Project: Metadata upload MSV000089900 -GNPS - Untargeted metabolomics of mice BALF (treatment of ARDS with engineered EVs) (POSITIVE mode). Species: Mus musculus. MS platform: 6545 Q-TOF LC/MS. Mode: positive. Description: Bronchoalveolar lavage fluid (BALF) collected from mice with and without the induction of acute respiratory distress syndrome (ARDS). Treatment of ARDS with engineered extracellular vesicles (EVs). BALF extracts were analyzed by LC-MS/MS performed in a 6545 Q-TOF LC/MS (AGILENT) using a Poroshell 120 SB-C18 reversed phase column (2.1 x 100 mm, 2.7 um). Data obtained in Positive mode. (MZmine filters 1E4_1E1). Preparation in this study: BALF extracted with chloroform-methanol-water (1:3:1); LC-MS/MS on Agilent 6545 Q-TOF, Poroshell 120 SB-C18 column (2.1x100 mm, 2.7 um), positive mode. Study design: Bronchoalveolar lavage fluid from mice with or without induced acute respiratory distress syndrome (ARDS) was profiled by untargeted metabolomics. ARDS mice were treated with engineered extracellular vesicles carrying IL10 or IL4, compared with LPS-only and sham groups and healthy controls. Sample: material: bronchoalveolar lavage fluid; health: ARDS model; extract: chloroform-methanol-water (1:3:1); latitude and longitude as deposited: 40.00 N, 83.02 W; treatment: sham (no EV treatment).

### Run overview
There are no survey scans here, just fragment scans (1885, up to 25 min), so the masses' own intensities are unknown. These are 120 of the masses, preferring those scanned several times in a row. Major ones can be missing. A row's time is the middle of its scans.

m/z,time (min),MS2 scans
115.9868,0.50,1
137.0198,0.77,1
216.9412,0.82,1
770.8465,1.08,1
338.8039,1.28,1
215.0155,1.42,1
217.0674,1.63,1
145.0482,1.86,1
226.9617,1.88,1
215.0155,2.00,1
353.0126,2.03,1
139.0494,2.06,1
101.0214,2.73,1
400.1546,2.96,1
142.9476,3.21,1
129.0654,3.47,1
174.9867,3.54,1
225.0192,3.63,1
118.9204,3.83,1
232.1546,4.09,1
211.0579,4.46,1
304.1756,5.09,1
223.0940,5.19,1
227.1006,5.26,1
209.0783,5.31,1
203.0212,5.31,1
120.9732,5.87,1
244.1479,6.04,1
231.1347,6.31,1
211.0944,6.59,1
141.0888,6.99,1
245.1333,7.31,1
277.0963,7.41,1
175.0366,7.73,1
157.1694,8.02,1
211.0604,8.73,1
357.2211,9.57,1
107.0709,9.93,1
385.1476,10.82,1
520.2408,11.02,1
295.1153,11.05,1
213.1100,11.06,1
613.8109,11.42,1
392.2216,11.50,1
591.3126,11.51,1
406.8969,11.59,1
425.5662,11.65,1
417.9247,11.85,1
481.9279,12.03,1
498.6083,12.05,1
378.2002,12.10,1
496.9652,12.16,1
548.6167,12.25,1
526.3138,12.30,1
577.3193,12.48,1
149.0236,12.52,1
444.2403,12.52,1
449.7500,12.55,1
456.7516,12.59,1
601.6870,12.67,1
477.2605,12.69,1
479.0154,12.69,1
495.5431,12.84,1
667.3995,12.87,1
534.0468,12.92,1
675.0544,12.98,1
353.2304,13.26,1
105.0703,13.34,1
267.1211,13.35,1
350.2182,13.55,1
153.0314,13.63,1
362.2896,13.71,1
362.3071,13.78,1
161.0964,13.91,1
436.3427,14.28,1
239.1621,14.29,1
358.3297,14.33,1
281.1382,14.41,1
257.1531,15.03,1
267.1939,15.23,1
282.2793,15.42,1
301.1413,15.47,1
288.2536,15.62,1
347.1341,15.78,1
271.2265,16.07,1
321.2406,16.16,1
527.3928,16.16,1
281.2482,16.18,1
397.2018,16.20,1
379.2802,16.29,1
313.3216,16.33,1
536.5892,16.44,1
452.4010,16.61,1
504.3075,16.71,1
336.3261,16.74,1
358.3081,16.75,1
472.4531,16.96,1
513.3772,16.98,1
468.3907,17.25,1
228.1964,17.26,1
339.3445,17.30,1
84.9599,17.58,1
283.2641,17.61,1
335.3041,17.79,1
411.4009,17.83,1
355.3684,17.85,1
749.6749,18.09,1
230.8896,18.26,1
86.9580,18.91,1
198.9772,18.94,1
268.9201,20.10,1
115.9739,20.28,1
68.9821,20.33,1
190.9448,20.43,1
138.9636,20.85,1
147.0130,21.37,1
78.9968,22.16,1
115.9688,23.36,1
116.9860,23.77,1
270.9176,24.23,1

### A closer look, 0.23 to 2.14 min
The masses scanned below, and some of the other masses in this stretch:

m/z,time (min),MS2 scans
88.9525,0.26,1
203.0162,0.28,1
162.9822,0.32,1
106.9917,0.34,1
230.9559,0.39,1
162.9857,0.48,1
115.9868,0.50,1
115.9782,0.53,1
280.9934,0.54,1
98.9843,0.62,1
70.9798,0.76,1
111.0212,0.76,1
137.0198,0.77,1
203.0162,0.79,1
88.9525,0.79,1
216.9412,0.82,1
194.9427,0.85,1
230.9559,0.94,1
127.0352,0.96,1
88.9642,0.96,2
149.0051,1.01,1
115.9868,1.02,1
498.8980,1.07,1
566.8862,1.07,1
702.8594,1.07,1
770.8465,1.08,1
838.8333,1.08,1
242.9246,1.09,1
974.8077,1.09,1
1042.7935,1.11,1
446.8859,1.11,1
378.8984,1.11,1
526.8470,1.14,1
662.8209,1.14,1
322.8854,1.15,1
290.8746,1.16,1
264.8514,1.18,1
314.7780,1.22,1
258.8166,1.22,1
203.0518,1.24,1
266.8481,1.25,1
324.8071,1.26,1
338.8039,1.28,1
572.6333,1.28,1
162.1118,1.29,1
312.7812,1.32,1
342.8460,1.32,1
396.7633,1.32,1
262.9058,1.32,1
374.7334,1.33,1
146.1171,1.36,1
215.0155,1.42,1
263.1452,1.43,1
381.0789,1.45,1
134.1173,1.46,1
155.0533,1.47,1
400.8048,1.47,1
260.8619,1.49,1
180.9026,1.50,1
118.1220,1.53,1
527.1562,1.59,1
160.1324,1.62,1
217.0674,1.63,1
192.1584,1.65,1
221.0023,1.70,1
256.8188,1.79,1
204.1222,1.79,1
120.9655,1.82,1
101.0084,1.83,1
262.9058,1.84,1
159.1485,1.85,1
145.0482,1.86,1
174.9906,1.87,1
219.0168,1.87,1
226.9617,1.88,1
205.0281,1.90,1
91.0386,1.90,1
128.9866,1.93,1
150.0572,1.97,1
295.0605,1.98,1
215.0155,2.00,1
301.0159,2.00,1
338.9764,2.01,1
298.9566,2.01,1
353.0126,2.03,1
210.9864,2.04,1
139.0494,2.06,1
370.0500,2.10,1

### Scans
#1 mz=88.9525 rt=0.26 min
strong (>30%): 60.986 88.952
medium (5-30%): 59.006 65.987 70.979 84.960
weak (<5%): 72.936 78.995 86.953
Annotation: Reads as inorganic or metal-containing ion. (p = 0.80)

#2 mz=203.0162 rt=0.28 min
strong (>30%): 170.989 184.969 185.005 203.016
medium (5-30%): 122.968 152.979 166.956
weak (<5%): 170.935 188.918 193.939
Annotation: Likely formula C5H8O7 ([M+Na]+, ion C5H8NaO7+). (p = 0.96).
Chance of each structure for C5H8O7 [M+Na]+: COC(O)(C(=O)O)C(O)C(=O)O (in silico) (13%) | COC(=O)C(O)C(O)(O)C(=O)O (in silico) (6%) | something else (81%)
Assigned peaks: 170.989 C4H4NaO6+ | 185.005 C5H6NaO6+ | 203.016 C5H8NaO7+ precursor

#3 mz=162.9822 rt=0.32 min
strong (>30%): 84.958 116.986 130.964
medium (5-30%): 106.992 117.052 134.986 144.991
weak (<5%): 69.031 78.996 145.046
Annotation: Reads as inorganic or metal-containing ion. (p = 0.80)

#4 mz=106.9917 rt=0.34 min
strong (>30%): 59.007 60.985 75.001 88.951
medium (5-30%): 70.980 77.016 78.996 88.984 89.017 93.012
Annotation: Neutral losses: CO to 78.996, CH2O2 to 60.985.

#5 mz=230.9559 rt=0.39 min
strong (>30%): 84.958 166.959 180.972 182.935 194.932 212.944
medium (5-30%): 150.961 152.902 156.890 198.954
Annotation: Reads as inorganic or metal-containing ion. (p = 0.80)

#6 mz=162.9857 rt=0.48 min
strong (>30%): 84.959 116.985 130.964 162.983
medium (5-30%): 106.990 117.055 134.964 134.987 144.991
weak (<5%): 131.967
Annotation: Reads as inorganic or metal-containing ion. (p = 0.80)

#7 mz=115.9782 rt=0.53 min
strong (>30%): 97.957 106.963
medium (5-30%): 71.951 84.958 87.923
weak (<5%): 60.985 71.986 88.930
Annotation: Reads as inorganic or metal-containing ion. (p = 0.80)

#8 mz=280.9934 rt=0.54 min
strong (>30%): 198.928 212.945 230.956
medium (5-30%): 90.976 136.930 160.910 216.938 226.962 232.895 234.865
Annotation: Reads as inorganic or metal-containing ion. (p = 0.80)

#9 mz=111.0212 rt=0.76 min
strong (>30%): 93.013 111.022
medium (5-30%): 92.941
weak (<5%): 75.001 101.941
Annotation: Best ion formula, uncertain: CH7N2O2S+. A better scan would help confirm this. (p = 0.73)

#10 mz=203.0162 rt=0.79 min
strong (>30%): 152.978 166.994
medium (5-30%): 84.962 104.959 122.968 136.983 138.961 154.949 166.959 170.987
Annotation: Reads as inorganic or metal-containing ion. (p = 0.80)

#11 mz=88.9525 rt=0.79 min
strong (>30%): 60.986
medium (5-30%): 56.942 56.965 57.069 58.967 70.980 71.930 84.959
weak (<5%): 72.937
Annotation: Reads as inorganic or metal-containing ion. (p = 0.80)

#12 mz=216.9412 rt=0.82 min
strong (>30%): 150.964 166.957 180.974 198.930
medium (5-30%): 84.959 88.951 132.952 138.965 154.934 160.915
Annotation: Reads as inorganic or metal-containing ion. (p = 0.80)

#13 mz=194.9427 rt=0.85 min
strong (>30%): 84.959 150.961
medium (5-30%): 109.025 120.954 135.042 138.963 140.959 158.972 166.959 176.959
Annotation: Reads as inorganic or metal-containing ion. A better scan would help confirm this. (p = 0.70)

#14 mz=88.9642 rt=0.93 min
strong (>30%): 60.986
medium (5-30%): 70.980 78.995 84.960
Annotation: Reads as inorganic or metal-containing ion. (p = 0.80)

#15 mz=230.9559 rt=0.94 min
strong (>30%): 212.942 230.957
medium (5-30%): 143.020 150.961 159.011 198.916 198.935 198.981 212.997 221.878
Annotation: Not annotated.

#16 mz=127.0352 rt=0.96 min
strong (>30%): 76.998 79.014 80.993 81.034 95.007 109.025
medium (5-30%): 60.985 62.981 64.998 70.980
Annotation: Probably not a sample metabolite as such: magnesium adduct ion, MgC3H7N2O2+. (p = 0.71)

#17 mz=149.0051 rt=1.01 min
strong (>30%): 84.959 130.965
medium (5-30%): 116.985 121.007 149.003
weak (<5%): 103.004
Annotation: Reads as inorganic or metal-containing ion. (p = 0.80)

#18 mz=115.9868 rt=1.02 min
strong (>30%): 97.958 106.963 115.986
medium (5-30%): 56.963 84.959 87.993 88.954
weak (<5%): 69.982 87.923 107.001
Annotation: Reads as inorganic or metal-containing ion. (p = 0.80)

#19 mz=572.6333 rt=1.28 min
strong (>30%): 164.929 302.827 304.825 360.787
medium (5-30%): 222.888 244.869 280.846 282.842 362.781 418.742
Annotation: Reads as inorganic or metal-containing ion. (p = 0.80)

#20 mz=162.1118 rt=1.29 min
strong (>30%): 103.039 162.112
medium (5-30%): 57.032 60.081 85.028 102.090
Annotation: Composition C7H16NO3+; not identified further. (p = 1.00).
Assigned peaks: 57.032 C3H5O+ | 60.081 C3H10N+ | 85.028 C4H5O2+ | 102.090 C5H12NO+ | 103.039 C4H7O3+ | 162.112 C7H16NO3+ precursor

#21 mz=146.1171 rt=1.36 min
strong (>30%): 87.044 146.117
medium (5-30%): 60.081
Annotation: Composition C7H16NO2+; not identified further. (p = 1.00).
Chance of each structure for C7H16NO2 [M]+: Deoxycarnitine, C[N+](C)(C)CCCC(=O)O (41%) | Acetylcholine, CC(=O)OCC[N+](C)(C)C (32%) | something else (27%)
Assigned peaks: 60.081 C3H10N+ | 87.044 C4H7O2+ | 146.117 C7H16NO2+ precursor

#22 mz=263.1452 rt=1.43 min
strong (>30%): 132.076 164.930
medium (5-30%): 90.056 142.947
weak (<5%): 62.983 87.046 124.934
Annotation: Composition C8H19N6O4+; not identified further. (p = 0.96). Class: Carboxylic acids and derivatives.
Assigned peaks: 90.056 C3H8NO2+ | 132.076 C4H10N3O2+

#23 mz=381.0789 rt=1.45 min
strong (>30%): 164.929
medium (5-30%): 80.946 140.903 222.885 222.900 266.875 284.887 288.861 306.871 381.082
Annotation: Reads as inorganic or metal-containing ion. (p = 0.80)

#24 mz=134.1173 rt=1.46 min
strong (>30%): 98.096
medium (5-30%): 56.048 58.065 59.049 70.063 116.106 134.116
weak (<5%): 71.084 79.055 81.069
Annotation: [M+H]+ of Diisopropanolamine (C6H15NO2); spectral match. CC(O)CNCC(C)O.
Assigned peaks: 56.048 C3H6N+ | 58.065 C3H8N+ | 59.049 C3H7O+ | 70.063 C4H8N+ | 81.069 C6H9+ | 98.096 C6H12N+ | 116.106 C6H14NO+ | 134.116 C6H16NO2+ precursor

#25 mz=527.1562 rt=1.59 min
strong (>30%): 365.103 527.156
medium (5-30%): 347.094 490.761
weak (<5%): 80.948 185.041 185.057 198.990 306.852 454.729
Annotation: Likely formula C18H32O16 ([M+Na]+, ion C18H32NaO16+). (p = 0.79).
Assigned peaks: 185.041 C6H10NaO5+ | 347.094 C12H20NaO10+ | 365.103 C12H22NaO11+ | 527.156 C18H32NaO16+ precursor

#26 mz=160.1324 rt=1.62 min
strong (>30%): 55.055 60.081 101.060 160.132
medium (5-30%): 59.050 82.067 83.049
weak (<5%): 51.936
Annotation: Composition C8H18NO2+; not identified further. (p = 1.00).
Assigned peaks: 55.055 C4H7+ | 59.050 C3H7O+ | 60.081 C3H10N+ | 83.049 C5H7O+ | 101.060 C5H9O2+ | 160.132 C8H18NO2+ precursor

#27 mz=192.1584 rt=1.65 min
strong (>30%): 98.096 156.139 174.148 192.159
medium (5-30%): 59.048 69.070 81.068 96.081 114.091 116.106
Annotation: [M+H]+ of Triisopropanolamine (C9H21NO3); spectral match. CC(O)CN(CC(C)O)CC(C)O.
Assigned peaks: 59.048 C3H7O+ | 96.081 C6H10N+ | 98.096 C6H12N+ | 114.091 C6H12NO+ | 116.106 C6H14NO+ | 156.139 C9H18NO+ | 174.148 C9H20NO2+ | 192.159 C9H22NO3+ precursor

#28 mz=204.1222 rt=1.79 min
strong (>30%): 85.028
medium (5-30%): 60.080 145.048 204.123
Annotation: Composition C9H18NO4+; not identified further. (p = 1.00).
Assigned peaks: 60.080 C3H10N+ | 85.028 C4H5O2+ | 145.048 C6H9O4+ | 204.123 C9H18NO4+ precursor

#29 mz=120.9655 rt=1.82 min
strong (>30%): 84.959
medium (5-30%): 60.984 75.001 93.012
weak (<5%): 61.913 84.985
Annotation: Reads as inorganic or metal-containing ion. A better scan would help confirm this. (p = 0.76)

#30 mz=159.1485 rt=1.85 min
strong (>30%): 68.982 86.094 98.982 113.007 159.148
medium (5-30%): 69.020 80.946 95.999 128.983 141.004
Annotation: Not annotated.

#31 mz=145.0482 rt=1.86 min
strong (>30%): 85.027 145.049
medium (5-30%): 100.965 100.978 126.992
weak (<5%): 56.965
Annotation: Best ion formula, uncertain: C6H9O4+. A better scan would help confirm this. (p = 0.89).
Assigned peaks: 85.027 C4H5O2+ | 145.049 C6H9O4+ precursor

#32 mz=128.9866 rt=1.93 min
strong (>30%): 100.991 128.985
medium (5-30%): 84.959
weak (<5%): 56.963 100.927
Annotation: Reads as inorganic or metal-containing ion. A better scan would help confirm this. (p = 0.74)

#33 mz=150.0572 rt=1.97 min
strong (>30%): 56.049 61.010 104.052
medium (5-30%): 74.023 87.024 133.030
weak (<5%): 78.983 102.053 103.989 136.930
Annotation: Level 2: Methionine | C5H11NO2S | [M+H]+ | CSCCC(N)C(=O)O.
Assigned peaks: 56.049 C3H6N+ | 61.010 C2H5S+ | 74.023 C2H4NO2+ | 102.053 C4H8NO2+ | 104.052 C4H10NS+ | 133.030 C5H9O2S+

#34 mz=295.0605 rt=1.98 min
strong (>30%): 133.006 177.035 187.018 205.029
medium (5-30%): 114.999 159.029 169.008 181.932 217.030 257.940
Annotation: Candidate ion formulas, none certain: C12H16NaO5S+ 0.12. Neutral losses: C6H10O5 to 133.006, C6H12O6 to 114.999.

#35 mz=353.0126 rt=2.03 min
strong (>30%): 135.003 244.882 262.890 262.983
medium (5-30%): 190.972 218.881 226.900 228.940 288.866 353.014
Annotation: Reads as inorganic or metal-containing ion. (p = 0.80)

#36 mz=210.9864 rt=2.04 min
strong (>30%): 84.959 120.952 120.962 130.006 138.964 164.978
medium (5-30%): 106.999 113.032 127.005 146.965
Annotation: Unassigned.

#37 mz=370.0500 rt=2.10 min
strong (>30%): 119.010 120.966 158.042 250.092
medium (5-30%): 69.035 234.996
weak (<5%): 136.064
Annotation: Putatively adenosine 5'-monophosphate (C10H14N5O7P, [M+Na]+): Nc1ncnc2c1ncn2C1OC(COP(=O)(O)O)C(O)C1O.
Assigned peaks: 250.092 C8H13N5NaO3+

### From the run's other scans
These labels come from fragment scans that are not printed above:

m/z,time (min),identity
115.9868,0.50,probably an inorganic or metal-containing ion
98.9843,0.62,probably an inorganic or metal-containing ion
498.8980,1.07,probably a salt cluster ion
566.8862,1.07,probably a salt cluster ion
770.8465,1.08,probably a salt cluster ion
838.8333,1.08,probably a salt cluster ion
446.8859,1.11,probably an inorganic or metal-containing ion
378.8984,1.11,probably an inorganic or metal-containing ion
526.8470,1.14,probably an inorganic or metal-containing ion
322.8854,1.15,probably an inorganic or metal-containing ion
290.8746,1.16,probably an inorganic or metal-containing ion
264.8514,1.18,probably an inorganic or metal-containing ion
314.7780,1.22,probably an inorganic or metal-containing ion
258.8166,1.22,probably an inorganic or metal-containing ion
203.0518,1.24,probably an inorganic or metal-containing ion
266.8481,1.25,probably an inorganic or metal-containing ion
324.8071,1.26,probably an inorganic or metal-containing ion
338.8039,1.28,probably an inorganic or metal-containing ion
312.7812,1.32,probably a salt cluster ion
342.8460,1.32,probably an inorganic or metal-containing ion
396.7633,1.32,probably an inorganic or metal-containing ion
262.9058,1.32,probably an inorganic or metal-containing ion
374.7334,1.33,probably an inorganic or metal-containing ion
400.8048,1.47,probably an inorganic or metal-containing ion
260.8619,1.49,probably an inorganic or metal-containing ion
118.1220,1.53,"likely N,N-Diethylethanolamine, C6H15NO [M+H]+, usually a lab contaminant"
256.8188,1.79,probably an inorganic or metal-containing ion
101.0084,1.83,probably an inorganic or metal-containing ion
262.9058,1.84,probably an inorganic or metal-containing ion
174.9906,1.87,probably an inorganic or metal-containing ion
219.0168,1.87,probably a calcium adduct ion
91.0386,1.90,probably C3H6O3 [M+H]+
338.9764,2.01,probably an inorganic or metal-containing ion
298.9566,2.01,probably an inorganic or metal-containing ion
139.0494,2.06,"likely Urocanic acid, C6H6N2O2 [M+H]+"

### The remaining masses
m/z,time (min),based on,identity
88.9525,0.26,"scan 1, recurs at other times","probably an inorganic or metal-containing ion (perhaps background, or a peak's tail)"
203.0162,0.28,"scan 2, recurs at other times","probably C5H8O7 [M+Na]+ (perhaps background, or a peak's tail)"
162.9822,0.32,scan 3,probably an inorganic or metal-containing ion
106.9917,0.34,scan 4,unknown
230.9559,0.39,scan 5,probably an inorganic or metal-containing ion
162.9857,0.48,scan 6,probably an inorganic or metal-containing ion
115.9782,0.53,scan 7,probably an inorganic or metal-containing ion
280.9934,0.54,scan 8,probably an inorganic or metal-containing ion
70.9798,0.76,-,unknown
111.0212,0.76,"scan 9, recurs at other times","tentatively CH7N2O2S+ (perhaps background, or a peak's tail)"
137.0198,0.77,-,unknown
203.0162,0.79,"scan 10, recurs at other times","probably an inorganic or metal-containing ion (perhaps background, or a peak's tail)"
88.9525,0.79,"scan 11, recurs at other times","probably an inorganic or metal-containing ion (perhaps background, or a peak's tail)"
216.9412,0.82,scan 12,probably an inorganic or metal-containing ion
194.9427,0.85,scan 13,probably an inorganic or metal-containing ion
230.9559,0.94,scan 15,unknown
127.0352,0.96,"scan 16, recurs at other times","probably a magnesium adduct ion (perhaps background, or a peak's tail)"
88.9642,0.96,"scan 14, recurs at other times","probably an inorganic or metal-containing ion (perhaps background, or a peak's tail)"
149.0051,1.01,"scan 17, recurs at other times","probably an inorganic or metal-containing ion (perhaps background, or a peak's tail)"
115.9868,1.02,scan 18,probably an inorganic or metal-containing ion
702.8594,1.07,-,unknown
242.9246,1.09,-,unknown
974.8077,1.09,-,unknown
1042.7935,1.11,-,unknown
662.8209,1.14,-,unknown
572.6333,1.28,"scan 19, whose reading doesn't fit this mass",unknown
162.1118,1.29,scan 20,C7H16NO3+
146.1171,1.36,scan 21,C7H16NO2+
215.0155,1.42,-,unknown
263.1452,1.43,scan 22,C8H19N6O4+
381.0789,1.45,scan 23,probably an inorganic or metal-containing ion
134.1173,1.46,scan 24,"putatively Diisopropanolamine, C6H15NO2 [M+H]+, usually a lab contaminant"
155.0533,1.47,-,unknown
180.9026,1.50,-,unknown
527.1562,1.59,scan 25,probably C18H32O16 [M+Na]+
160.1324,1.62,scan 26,C8H18NO2+
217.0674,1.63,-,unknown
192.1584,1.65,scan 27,"putatively Triisopropanolamine, C9H21NO3 [M+H]+, usually a lab contaminant"
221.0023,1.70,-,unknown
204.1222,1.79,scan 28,C9H18NO4+
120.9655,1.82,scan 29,probably an inorganic or metal-containing ion
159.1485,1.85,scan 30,unknown
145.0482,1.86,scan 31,tentatively C6H9O4+
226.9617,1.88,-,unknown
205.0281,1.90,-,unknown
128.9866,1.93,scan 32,probably an inorganic or metal-containing ion
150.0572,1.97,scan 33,"putatively Methionine, C5H11NO2S [M+H]+"
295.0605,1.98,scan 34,unknown
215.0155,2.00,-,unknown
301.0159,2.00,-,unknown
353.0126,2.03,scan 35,probably an inorganic or metal-containing ion
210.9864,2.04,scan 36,unknown
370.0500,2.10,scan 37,"putatively adenosine 5'-monophosphate, C10H14N5O7P [M+Na]+"